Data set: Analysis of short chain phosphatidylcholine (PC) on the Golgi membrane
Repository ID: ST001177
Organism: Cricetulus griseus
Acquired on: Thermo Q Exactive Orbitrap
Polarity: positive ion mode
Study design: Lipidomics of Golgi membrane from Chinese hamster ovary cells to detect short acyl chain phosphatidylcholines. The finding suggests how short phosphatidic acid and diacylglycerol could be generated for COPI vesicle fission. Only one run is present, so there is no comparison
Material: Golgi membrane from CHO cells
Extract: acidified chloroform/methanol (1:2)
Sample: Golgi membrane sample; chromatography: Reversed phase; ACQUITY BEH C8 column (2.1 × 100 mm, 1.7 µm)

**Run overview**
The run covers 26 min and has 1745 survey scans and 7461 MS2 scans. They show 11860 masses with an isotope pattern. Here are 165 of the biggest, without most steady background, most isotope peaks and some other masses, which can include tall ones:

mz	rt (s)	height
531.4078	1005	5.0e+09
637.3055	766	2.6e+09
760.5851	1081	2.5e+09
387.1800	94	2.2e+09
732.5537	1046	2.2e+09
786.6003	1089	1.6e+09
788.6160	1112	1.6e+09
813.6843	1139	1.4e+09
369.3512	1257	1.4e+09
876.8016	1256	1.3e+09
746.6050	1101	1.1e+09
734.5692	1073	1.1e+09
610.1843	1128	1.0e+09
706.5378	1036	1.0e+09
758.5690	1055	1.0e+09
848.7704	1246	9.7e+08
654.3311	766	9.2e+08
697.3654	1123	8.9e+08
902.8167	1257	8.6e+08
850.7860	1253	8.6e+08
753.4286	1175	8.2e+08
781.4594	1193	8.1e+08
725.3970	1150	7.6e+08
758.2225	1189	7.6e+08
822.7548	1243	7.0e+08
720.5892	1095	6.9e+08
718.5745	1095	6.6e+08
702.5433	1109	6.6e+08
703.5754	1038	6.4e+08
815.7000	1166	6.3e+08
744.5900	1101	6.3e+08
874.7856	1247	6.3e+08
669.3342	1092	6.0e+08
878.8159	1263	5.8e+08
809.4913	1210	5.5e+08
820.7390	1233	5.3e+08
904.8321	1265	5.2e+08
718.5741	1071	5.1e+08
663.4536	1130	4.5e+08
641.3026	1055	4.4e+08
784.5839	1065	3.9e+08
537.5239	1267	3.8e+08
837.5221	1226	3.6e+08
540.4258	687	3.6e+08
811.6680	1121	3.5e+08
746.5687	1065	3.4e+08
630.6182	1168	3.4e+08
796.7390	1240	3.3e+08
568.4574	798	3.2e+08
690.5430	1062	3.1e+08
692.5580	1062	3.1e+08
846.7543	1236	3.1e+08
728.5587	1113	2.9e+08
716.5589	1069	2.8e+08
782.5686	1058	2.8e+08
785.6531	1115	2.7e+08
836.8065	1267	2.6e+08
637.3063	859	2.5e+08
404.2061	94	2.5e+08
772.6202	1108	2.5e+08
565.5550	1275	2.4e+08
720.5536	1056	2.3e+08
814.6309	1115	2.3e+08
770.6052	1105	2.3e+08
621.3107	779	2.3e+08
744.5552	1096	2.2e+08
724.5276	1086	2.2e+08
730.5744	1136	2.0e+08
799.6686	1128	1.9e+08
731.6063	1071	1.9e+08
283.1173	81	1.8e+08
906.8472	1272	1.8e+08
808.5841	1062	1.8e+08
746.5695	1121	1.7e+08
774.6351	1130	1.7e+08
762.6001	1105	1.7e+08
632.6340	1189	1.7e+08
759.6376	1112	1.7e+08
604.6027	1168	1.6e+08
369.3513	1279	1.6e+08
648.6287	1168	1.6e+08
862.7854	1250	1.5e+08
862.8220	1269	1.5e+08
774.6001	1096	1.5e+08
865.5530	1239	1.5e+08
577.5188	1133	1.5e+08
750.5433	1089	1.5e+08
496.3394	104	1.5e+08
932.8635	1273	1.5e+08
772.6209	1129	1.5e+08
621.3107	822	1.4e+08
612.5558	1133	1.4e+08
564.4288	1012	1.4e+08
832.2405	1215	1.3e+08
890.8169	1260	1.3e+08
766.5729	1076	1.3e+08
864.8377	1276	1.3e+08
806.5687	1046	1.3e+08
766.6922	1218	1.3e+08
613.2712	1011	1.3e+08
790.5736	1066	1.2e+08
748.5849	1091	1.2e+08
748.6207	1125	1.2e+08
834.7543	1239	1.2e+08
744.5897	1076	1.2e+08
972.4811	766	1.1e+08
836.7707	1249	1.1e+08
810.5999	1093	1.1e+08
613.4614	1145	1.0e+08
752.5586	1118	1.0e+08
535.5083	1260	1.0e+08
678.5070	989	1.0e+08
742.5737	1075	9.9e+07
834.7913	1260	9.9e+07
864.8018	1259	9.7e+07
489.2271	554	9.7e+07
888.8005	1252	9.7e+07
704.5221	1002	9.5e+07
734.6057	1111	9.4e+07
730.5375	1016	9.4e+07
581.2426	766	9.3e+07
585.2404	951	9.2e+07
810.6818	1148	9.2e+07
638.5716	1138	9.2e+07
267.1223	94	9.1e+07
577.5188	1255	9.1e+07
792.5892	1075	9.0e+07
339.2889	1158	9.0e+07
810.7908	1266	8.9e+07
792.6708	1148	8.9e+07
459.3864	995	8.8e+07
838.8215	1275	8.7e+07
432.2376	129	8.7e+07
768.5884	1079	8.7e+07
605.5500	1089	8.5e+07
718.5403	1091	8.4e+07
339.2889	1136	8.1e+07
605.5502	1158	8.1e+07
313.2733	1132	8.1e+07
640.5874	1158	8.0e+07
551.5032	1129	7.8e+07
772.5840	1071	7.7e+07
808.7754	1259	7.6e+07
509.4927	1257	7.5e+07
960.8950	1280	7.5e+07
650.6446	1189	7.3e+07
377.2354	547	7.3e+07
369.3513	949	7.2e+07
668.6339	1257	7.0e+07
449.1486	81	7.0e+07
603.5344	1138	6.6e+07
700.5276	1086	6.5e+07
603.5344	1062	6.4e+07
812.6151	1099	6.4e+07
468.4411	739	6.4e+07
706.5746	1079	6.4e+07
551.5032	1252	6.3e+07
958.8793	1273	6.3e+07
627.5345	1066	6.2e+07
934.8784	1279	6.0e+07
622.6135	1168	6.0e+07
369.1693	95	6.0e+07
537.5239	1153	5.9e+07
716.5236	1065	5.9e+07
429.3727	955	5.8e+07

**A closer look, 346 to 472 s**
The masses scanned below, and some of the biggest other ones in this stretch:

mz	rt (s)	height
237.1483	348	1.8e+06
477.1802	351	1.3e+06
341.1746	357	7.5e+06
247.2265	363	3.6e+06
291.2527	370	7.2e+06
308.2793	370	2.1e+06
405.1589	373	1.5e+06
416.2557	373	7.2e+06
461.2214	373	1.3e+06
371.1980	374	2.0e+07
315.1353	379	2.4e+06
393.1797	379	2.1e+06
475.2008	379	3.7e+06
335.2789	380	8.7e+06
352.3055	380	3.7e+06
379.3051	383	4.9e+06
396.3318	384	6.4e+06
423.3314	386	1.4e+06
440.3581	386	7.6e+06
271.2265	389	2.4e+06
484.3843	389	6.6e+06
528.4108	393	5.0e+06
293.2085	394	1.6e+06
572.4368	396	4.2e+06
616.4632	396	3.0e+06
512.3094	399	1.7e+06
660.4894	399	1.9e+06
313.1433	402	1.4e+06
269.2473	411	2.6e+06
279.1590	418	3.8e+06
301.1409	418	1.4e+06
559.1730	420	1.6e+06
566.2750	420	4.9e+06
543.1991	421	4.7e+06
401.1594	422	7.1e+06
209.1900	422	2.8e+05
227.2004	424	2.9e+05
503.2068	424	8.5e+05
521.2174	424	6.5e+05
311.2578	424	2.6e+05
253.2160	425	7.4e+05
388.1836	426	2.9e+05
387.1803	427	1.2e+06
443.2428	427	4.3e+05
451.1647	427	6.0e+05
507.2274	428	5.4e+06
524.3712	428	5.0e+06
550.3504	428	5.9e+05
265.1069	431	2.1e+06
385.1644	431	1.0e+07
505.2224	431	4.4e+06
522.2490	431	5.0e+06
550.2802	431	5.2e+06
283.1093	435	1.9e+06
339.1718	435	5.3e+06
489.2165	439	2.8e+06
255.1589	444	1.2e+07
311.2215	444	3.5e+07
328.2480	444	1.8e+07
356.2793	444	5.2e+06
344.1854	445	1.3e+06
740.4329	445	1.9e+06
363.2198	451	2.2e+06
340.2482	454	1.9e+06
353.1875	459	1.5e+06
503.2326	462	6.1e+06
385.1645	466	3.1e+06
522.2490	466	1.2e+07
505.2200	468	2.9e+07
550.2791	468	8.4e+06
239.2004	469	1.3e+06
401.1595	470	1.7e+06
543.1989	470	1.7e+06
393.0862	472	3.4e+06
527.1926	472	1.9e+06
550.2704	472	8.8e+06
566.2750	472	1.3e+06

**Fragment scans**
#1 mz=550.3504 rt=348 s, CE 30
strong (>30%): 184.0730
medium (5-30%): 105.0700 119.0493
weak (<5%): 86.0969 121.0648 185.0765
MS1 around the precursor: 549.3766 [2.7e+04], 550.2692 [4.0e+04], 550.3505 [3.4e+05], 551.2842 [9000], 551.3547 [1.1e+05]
Composition C27H53NO8P+; not identified further.
Assigned peaks: 86.0969 = C5H12N+ | 105.0700 = C8H9+ | 119.0493 = C8H7O+ | 121.0648 = C8H9O+ | 184.0730 = C5H15NO4P+

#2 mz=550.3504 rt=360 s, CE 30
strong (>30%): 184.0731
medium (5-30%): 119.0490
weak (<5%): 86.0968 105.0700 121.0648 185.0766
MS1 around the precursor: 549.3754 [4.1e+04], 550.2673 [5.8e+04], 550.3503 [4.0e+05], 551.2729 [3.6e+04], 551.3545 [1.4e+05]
Composition C27H53NO8P+; not identified further. Likely class: Glycerophospholipids.
Assigned peaks: 86.0968 = C5H12N+ | 119.0490 = C8H7O+ | 184.0731 = C5H15NO4P+

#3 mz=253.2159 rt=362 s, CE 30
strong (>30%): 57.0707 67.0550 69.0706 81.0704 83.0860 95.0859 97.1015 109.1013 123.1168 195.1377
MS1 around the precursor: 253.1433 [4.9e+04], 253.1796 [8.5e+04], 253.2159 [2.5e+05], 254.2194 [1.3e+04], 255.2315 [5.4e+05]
Composition C16H29O2+; not identified further. Likely class: Fatty Acyls.
Assigned peaks: 57.0707 = C4H9+ | 67.0550 = C5H7+ | 69.0706 = C5H9+ | 81.0704 = C6H9+ | 83.0860 = C6H11+ | 95.0859 = C7H11+ | 97.1015 = C7H13+ | 109.1013 = C8H13+ | 195.1377 = C12H19O2+

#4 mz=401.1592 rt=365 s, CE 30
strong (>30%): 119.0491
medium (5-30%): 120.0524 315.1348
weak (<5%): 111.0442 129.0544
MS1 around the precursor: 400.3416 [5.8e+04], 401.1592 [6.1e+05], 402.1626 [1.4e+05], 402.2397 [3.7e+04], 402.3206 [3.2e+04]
Likely formula C22H24O7 ([M+H]+, ion C22H25O7+). Likely class: Benzene and substituted derivatives.
Assigned peaks: 119.0491 = C8H7O+

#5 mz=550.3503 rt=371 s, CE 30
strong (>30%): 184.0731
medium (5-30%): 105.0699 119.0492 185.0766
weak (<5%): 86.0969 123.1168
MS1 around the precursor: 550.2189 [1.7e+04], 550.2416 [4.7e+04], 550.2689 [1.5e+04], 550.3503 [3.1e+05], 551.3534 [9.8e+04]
Composition C27H53NO8P+; not identified further. Likely class: Glycerophospholipids.
Assigned peaks: 86.0969 = C5H12N+ | 105.0699 = C8H9+ | 119.0492 = C8H7O+ | 184.0731 = C5H15NO4P+

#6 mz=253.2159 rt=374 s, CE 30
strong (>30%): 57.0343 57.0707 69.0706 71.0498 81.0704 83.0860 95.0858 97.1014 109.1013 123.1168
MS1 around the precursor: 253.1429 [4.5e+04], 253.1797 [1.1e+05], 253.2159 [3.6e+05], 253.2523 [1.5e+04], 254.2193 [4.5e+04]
Composition C16H29O2+; not identified further. Likely class: Fatty Acyls.
Assigned peaks: 57.0343 = C3H5O+ | 57.0707 = C4H9+ | 69.0706 = C5H9+ | 71.0498 = C4H7O+ | 81.0704 = C6H9+ | 83.0860 = C6H11+ | 95.0858 = C7H11+ | 97.1014 = C7H13+ | 109.1013 = C8H13+

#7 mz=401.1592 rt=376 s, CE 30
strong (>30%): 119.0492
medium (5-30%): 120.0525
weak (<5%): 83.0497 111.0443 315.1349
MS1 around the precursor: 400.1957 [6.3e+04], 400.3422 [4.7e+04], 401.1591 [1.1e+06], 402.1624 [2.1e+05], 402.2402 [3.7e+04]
Likely formula C22H24O7 ([M+H]+, ion C22H25O7+).
Assigned peaks: 111.0443 = C6H7O2+ | 119.0492 = C8H7O+

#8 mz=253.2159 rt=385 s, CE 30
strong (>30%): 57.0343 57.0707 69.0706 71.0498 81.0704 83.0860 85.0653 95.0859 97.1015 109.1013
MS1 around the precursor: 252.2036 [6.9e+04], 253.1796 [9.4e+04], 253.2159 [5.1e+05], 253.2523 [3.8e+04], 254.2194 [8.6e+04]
Composition C16H29O2+; not identified further. Likely class: Fatty Acyls.
Assigned peaks: 57.0343 = C3H5O+ | 57.0707 = C4H9+ | 69.0706 = C5H9+ | 71.0498 = C4H7O+ | 81.0704 = C6H9+ | 83.0860 = C6H11+ | 85.0653 = C5H9O+ | 95.0859 = C7H11+ | 97.1015 = C7H13+ | 109.1013 = C8H13+

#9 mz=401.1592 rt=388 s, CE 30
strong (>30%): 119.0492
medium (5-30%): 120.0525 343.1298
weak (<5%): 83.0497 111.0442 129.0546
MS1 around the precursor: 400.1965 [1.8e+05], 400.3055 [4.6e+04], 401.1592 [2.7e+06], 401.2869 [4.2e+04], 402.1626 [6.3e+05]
Likely formula C22H24O7 ([M+H]+, ion C22H25O7+). Likely class: Benzene and substituted derivatives.
Assigned peaks: 83.0497 = C5H7O+ | 119.0492 = C8H7O+

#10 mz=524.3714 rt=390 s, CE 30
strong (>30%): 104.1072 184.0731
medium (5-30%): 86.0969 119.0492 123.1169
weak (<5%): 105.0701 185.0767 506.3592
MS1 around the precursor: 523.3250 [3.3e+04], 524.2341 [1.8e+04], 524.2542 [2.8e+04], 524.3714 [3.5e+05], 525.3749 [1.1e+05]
lysophosphatidylcholine; LPC 18:0; C26H54NO7P; [M+H]+. The spectrum gives chain length, not branching or attachment site.
Assigned peaks: 86.0969 = C5H12N+ | 104.1072 = C5H14NO+ | 105.0701 = C8H9+ | 119.0492 = C8H7O+ | 184.0731 = C5H15NO4P+

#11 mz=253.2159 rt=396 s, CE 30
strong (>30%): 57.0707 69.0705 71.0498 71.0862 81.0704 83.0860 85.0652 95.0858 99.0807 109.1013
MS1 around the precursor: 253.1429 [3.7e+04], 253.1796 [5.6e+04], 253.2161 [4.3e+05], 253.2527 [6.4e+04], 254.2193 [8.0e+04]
Composition C16H29O2+; not identified further. Likely class: Fatty Acyls.
Assigned peaks: 57.0707 = C4H9+ | 69.0705 = C5H9+ | 71.0498 = C4H7O+ | 71.0862 = C5H11+ | 81.0704 = C6H9+ | 83.0860 = C6H11+ | 85.0652 = C5H9O+ | 95.0858 = C7H11+ | 99.0807 = C6H11O+ | 109.1013 = C8H13+

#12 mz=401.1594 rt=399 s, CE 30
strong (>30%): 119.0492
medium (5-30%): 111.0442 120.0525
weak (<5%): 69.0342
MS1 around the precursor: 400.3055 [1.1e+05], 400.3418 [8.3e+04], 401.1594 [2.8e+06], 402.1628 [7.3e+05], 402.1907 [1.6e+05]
Likely formula C22H24O7 ([M+H]+, ion C22H25O7+). Likely class: Benzene and substituted derivatives.
Assigned peaks: 111.0442 = C6H7O2+ | 119.0492 = C8H7O+

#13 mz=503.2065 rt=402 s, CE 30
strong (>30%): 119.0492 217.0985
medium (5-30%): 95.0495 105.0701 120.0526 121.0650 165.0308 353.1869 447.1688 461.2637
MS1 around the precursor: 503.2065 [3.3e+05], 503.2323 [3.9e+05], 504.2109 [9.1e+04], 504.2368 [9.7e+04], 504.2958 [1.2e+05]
Small ions: 121.0650 C8H9O+, 105.0701 C8H9+, 95.0495 C6H7O+. Formula: undetermined. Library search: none. The spectrum may be mixed.

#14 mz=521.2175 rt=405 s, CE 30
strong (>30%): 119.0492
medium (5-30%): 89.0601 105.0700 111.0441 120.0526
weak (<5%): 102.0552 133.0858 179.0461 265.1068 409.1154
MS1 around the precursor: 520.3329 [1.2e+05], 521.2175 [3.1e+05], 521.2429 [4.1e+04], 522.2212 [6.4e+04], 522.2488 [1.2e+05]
Small ions: 111.0441 C6H7O2+, 105.0700 C8H9+, 89.0601 C4H9O2+. Candidate ion formulas, none certain: C18H37N2O15+ 0.17; C31H29N4O4+ 0.09. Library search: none.

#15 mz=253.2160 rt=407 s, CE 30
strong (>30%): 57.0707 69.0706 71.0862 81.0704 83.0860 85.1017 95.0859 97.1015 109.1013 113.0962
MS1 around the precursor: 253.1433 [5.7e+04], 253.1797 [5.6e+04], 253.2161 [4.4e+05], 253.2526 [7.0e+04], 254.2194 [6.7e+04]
Composition C16H29O2+; not identified further. Likely class: Fatty Acyls.
Assigned peaks: 57.0707 = C4H9+ | 69.0706 = C5H9+ | 71.0862 = C5H11+ | 81.0704 = C6H9+ | 83.0860 = C6H11+ | 85.1017 = C6H13+ | 95.0859 = C7H11+ | 97.1015 = C7H13+ | 109.1013 = C8H13+ | 113.0962 = C7H13O+

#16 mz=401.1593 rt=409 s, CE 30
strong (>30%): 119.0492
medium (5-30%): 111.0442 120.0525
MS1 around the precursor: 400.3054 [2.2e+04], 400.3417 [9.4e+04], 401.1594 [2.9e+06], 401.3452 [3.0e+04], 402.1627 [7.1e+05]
Likely formula C22H24O7 ([M+H]+, ion C22H25O7+). Likely class: Benzene and substituted derivatives.
Assigned peaks: 111.0442 = C6H7O2+ | 119.0492 = C8H7O+

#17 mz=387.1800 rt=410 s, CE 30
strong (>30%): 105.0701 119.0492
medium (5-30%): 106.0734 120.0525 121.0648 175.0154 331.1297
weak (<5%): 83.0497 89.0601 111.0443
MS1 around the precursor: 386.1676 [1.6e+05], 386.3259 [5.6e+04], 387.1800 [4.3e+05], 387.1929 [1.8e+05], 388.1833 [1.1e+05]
Tentatively Cc1ccc(C2OC3COC(c4ccc(C)cc4)OC3C(C(O)CO)O2)cc1 or a related isomer (C22H26O6, [M+H]+).
Assigned peaks: 105.0701 = C8H9+ | 119.0492 = C8H7O+ | 121.0648 = C8H9O+
Possible structures for C22H26O6 [M+H]+ (probability): Cc1ccc(C2OC3COC(c4ccc(C)cc4)OC3C(C(O)CO)O2)cc1, p=0.25 | Cc1cccc(C2OC3COC(c4cccc(C)c4)OC3C(C(O)CO)O2)c1, p=0.05 | Cc1ccccc1C1OC2COC(c3ccccc3C)OC2C(C(O)CO)O1, p=0.05 | Cc1ccc(C2OCC(C(O)C(O)C3COC(c4ccc(C)cc4)O3)O2)cc1, p=0.05 | Cc1ccc(C2OCC(C3OC(c4ccc(C)cc4)OC3C(O)CO)O2)cc1, p=0.04 | other, p=0.56

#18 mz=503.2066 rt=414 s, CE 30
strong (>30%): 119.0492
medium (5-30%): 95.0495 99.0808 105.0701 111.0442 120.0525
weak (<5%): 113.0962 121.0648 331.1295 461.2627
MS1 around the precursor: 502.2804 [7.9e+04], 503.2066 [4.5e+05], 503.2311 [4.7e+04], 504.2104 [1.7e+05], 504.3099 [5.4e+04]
Candidate ion formulas, none certain: C30H31O7+ 0.84. Under C30H31O7+: fragment formulas: 119.0492 C8H7O+, 111.0442 C6H7O2+, 105.0701 C8H9+, 99.0808 C6H11O+, 95.0495 C6H7O+. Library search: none.

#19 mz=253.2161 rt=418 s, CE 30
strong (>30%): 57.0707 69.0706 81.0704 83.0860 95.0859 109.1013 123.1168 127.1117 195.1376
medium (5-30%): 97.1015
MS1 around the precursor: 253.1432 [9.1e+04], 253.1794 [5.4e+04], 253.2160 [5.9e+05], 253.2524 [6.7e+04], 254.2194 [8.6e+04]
Composition C16H29O2+; not identified further.
Assigned peaks: 57.0707 = C4H9+ | 69.0706 = C5H9+ | 81.0704 = C6H9+ | 83.0860 = C6H11+ | 95.0859 = C7H11+ | 97.1015 = C7H13+ | 109.1013 = C8H13+ | 127.1117 = C8H15O+ | 195.1376 = C12H19O2+

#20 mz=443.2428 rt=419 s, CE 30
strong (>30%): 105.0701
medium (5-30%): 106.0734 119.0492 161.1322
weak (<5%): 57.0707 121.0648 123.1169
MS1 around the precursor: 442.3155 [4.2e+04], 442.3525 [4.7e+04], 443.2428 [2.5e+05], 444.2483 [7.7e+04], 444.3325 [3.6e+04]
Ion formula probably C26H35O6+.
Assigned peaks: 105.0701 = C8H9+ | 119.0492 = C8H7O+ | 161.1322 = C12H17+

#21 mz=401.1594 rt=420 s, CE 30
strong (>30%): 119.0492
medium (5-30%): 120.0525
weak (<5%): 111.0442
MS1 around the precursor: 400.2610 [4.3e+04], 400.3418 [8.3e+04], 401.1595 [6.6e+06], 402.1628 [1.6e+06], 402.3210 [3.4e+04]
Likely formula C22H24O7 ([M+H]+, ion C22H25O7+). Likely class: Benzene and substituted derivatives.
Assigned peaks: 119.0492 = C8H7O+

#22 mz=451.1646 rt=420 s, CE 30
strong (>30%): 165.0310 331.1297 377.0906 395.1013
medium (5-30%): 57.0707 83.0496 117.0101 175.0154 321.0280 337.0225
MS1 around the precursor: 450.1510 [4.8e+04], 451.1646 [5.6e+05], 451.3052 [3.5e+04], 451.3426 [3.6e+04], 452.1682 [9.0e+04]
Small ions: 83.0496 C5H7O+. Formula: undetermined. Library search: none.

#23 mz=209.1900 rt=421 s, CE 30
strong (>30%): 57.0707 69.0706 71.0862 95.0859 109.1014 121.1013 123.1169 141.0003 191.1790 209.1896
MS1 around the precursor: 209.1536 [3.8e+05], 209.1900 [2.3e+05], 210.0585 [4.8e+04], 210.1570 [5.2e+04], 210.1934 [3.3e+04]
Composition C14H25O+; not identified further. Likely class: Fatty Acyls. The spectrum may be mixed.
Assigned peaks: 57.0707 = C4H9+ | 69.0706 = C5H9+ | 71.0862 = C5H11+ | 95.0859 = C7H11+ | 109.1014 = C8H13+ | 121.1013 = C9H13+ | 191.1790 = C14H23+ | 209.1896 = C14H25O+ precursor

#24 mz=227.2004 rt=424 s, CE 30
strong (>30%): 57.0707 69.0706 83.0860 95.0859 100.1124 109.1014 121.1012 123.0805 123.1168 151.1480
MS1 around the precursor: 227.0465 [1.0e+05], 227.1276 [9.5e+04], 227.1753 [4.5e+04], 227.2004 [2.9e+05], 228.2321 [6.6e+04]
Likely formula C14H26O2 ([M+H]+, ion C14H27O2+).
Assigned peaks: 57.0707 = C4H9+ | 69.0706 = C5H9+ | 83.0860 = C6H11+ | 95.0859 = C7H11+ | 109.1014 = C8H13+ | 121.1012 = C9H13+ | 123.0805 = C8H11O+ | 151.1480 = C11H19+

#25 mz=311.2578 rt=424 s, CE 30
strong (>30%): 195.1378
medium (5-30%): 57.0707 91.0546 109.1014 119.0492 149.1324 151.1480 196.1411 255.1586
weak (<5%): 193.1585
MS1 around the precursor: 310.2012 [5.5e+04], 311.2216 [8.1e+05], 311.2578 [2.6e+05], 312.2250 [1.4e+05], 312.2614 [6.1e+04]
Composition C19H35O3+; not identified further.
Assigned peaks: 57.0707 = C4H9+ | 91.0546 = C7H7+ | 109.1014 = C8H13+ | 119.0492 = C8H7O+ | 149.1324 = C11H17+ | 151.1480 = C11H19+ | 193.1585 = C13H21O+ | 195.1378 = C12H19O2+

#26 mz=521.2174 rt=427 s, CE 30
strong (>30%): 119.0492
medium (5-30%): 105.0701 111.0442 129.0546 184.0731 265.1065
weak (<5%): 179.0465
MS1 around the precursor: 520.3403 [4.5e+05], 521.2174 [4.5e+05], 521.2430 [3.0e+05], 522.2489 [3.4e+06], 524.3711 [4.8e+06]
Small ions: 129.0546 C6H9O3+, 111.0442 C6H7O2+, 105.0701 C8H9+. Formula: undetermined. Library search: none.

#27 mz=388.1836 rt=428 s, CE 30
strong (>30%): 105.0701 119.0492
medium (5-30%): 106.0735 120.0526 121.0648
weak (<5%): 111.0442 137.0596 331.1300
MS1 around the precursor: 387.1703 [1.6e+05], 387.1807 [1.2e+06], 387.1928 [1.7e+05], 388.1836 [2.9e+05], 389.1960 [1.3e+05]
Small ions: 121.0648 C8H9O+, 105.0701 C8H9+. Candidate ion formulas, none certain: C18H27N3NaO5+ 0.08. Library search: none.

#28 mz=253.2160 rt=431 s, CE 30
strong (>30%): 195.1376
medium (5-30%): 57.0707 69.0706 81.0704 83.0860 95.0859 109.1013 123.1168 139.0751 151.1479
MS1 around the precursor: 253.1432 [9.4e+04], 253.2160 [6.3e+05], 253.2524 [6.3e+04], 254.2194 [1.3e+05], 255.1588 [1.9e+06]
Composition C16H29O2+; not identified further.
Assigned peaks: 57.0707 = C4H9+ | 69.0706 = C5H9+ | 81.0704 = C6H9+ | 83.0860 = C6H11+ | 95.0859 = C7H11+ | 109.1013 = C8H13+ | 139.0751 = C8H11O2+ | 151.1479 = C11H19+ | 195.1376 = C12H19O2+

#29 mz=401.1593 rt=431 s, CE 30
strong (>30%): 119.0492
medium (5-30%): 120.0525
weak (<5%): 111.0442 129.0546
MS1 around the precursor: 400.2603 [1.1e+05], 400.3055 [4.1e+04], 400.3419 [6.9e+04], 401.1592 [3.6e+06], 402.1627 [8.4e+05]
Likely formula C22H24O7 ([M+H]+, ion C22H25O7+). Likely class: Benzene and substituted derivatives.
Assigned peaks: 119.0492 = C8H7O+

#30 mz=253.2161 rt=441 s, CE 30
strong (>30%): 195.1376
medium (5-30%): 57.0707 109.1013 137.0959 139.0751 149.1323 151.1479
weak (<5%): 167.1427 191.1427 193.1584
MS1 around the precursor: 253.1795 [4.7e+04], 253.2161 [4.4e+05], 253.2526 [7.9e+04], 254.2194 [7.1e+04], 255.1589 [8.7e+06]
Composition C16H29O2+; not identified further.
Assigned peaks: 57.0707 = C4H9+ | 109.1013 = C8H13+ | 137.0959 = C9H13O+ | 139.0751 = C8H11O2+ | 149.1323 = C11H17+ | 151.1479 = C11H19+ | 167.1427 = C11H19O+ | 191.1427 = C13H19O+ | 193.1584 = C13H21O+ | 195.1376 = C12H19O2+

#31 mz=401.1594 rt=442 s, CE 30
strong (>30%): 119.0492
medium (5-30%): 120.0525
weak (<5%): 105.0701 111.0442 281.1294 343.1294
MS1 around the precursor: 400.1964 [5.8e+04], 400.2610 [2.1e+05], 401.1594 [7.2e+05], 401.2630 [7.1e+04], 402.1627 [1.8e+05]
Likely formula C22H24O7 ([M+H]+, ion C22H25O7+). Likely class: Benzene and substituted derivatives.
Assigned peaks: 105.0701 = C8H9+ | 119.0492 = C8H7O+

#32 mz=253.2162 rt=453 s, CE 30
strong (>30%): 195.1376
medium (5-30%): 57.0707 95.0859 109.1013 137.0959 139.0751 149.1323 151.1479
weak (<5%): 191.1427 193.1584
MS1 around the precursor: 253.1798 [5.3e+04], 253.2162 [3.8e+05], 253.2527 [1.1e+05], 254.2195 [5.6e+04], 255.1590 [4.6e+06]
Composition C16H29O2+; not identified further.
Assigned peaks: 57.0707 = C4H9+ | 95.0859 = C7H11+ | 109.1013 = C8H13+ | 137.0959 = C9H13O+ | 139.0751 = C8H11O2+ | 149.1323 = C11H17+ | 151.1479 = C11H19+ | 191.1427 = C13H19O+ | 193.1584 = C13H21O+ | 195.1376 = C12H19O2+

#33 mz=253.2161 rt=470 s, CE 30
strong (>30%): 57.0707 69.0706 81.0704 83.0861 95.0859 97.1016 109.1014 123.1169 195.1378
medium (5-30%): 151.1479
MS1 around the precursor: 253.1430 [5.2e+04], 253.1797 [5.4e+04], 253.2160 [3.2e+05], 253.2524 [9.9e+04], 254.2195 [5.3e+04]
Composition C16H29O2+; not identified further. Likely class: Fatty Acyls.
Assigned peaks: 57.0707 = C4H9+ | 69.0706 = C5H9+ | 81.0704 = C6H9+ | 83.0861 = C6H11+ | 95.0859 = C7H11+ | 97.1016 = C7H13+ | 109.1014 = C8H13+ | 151.1479 = C11H19+ | 195.1378 = C12H19O2+

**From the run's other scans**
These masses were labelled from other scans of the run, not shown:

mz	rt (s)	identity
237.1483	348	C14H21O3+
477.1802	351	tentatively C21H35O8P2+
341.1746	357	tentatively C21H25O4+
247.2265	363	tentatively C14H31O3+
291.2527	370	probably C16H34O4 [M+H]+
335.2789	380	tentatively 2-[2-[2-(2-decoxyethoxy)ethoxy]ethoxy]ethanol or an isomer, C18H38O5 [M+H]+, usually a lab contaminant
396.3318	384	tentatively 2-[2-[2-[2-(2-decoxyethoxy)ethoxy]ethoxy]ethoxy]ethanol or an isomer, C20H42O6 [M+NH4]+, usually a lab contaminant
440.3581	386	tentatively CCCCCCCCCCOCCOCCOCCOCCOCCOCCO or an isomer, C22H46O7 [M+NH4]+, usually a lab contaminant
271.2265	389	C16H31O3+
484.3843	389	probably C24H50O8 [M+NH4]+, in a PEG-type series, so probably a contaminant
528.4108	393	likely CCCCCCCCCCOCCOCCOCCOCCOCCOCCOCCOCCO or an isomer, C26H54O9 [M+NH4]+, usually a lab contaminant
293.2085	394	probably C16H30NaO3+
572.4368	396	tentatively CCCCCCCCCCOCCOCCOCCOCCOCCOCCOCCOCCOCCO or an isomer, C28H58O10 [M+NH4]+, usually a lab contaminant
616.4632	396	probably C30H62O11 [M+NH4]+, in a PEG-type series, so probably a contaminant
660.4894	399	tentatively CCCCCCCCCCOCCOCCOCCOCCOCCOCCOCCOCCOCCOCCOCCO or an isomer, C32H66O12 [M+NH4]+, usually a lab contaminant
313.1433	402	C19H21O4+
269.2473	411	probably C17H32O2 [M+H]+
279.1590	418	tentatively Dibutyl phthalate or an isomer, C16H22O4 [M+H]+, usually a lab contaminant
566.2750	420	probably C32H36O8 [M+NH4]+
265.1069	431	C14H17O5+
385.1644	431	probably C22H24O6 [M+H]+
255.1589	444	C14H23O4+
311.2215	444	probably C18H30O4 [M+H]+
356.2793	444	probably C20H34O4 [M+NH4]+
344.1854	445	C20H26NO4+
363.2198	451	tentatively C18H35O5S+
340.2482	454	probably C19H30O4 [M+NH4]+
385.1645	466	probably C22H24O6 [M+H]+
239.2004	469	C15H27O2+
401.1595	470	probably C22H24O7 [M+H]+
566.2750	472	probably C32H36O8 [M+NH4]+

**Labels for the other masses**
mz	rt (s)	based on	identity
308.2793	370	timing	probably [M+NH4]+ of the molecule that gives 291.2527 (C16H34O4)
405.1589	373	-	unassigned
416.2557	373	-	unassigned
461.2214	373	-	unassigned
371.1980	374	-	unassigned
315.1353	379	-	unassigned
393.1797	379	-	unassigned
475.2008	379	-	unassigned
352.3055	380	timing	probably [M+NH4]+ of the molecule that gives 335.2789 (C18H38O5), usually a lab contaminant
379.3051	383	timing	probably [M+H]+ of the molecule that gives 396.3318 (C20H42O6), usually a lab contaminant
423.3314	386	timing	probably [M+H]+ of the molecule that gives 440.3581 (tentatively CCCCCCCCCCOCCOCCOCCOCCOCCOCCO or an isomer), usually a lab contaminant
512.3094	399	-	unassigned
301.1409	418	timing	probably [M+Na]+ of the molecule that gives 279.1590 (tentatively Dibutyl phthalate or an isomer), usually a lab contaminant
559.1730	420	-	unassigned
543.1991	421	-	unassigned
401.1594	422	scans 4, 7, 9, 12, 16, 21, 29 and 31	probably C22H24O7 [M+H]+
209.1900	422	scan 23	C14H25O+ (the spectrum may be mixed)
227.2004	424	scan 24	probably C14H26O2 [M+H]+
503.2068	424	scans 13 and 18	unassigned
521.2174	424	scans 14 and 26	unassigned
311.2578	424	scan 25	C19H35O3+
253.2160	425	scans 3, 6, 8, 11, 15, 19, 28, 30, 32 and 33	C16H29O2+
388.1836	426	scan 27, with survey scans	probably an isotope peak of 387.1803
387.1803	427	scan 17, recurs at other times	tentatively Cc1ccc(C2OC3COC(c4ccc(C)cc4)OC3C(C(O)CO)O2)cc1 or an isomer, C22H26O6 [M+H]+ (perhaps background, or a peak's tail)
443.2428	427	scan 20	tentatively C26H35O6+
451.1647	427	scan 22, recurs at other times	unassigned (perhaps background, or a peak's tail)
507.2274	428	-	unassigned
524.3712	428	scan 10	LPC 18:0, C26H54NO7P [M+H]+
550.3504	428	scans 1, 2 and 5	C27H53NO8P+
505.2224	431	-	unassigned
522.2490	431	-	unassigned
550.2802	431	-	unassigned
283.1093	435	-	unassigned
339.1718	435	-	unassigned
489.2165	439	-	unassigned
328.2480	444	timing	probably [M+NH4]+ of the molecule that gives 311.2215 (C18H30O4)
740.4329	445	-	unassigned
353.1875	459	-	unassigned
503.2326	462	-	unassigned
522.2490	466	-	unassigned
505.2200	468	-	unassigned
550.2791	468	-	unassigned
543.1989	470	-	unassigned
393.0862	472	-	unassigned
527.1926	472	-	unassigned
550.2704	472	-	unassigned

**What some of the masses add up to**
- At 370 s, 2 masses probably come from one molecule, C16H34O4: 291.2527 [M+H]+ and 308.2793 [M+NH4]+.
- At 380 s, 2 masses probably come from one molecule, tentatively 2-[2-[2-(2-decoxyethoxy)ethoxy]ethoxy]ethanol or an isomer (C18H38O5), usually a lab contaminant: 335.2789 [M+H]+ and 352.3055 [M+NH4]+.
- At 384 s, 2 masses probably come from one molecule, tentatively 2-[2-[2-[2-(2-decoxyethoxy)ethoxy]ethoxy]ethoxy]ethanol or an isomer (C20H42O6), usually a lab contaminant: 396.3318 [M+NH4]+ and 379.3051 [M+H]+.
- At 386 s, 2 masses probably come from one molecule, tentatively CCCCCCCCCCOCCOCCOCCOCCOCCOCCO or an isomer (C22H46O7), usually a lab contaminant: 440.3581 [M+NH4]+ and 423.3314 [M+H]+.
- At 418 s, 2 masses probably come from one molecule, tentatively Dibutyl phthalate or an isomer (C16H22O4), usually a lab contaminant: 279.1590 [M+H]+ and 301.1409 [M+Na]+.
- At 444 s, 2 masses probably come from one molecule, C18H30O4: 311.2215 [M+H]+ and 328.2480 [M+NH4]+.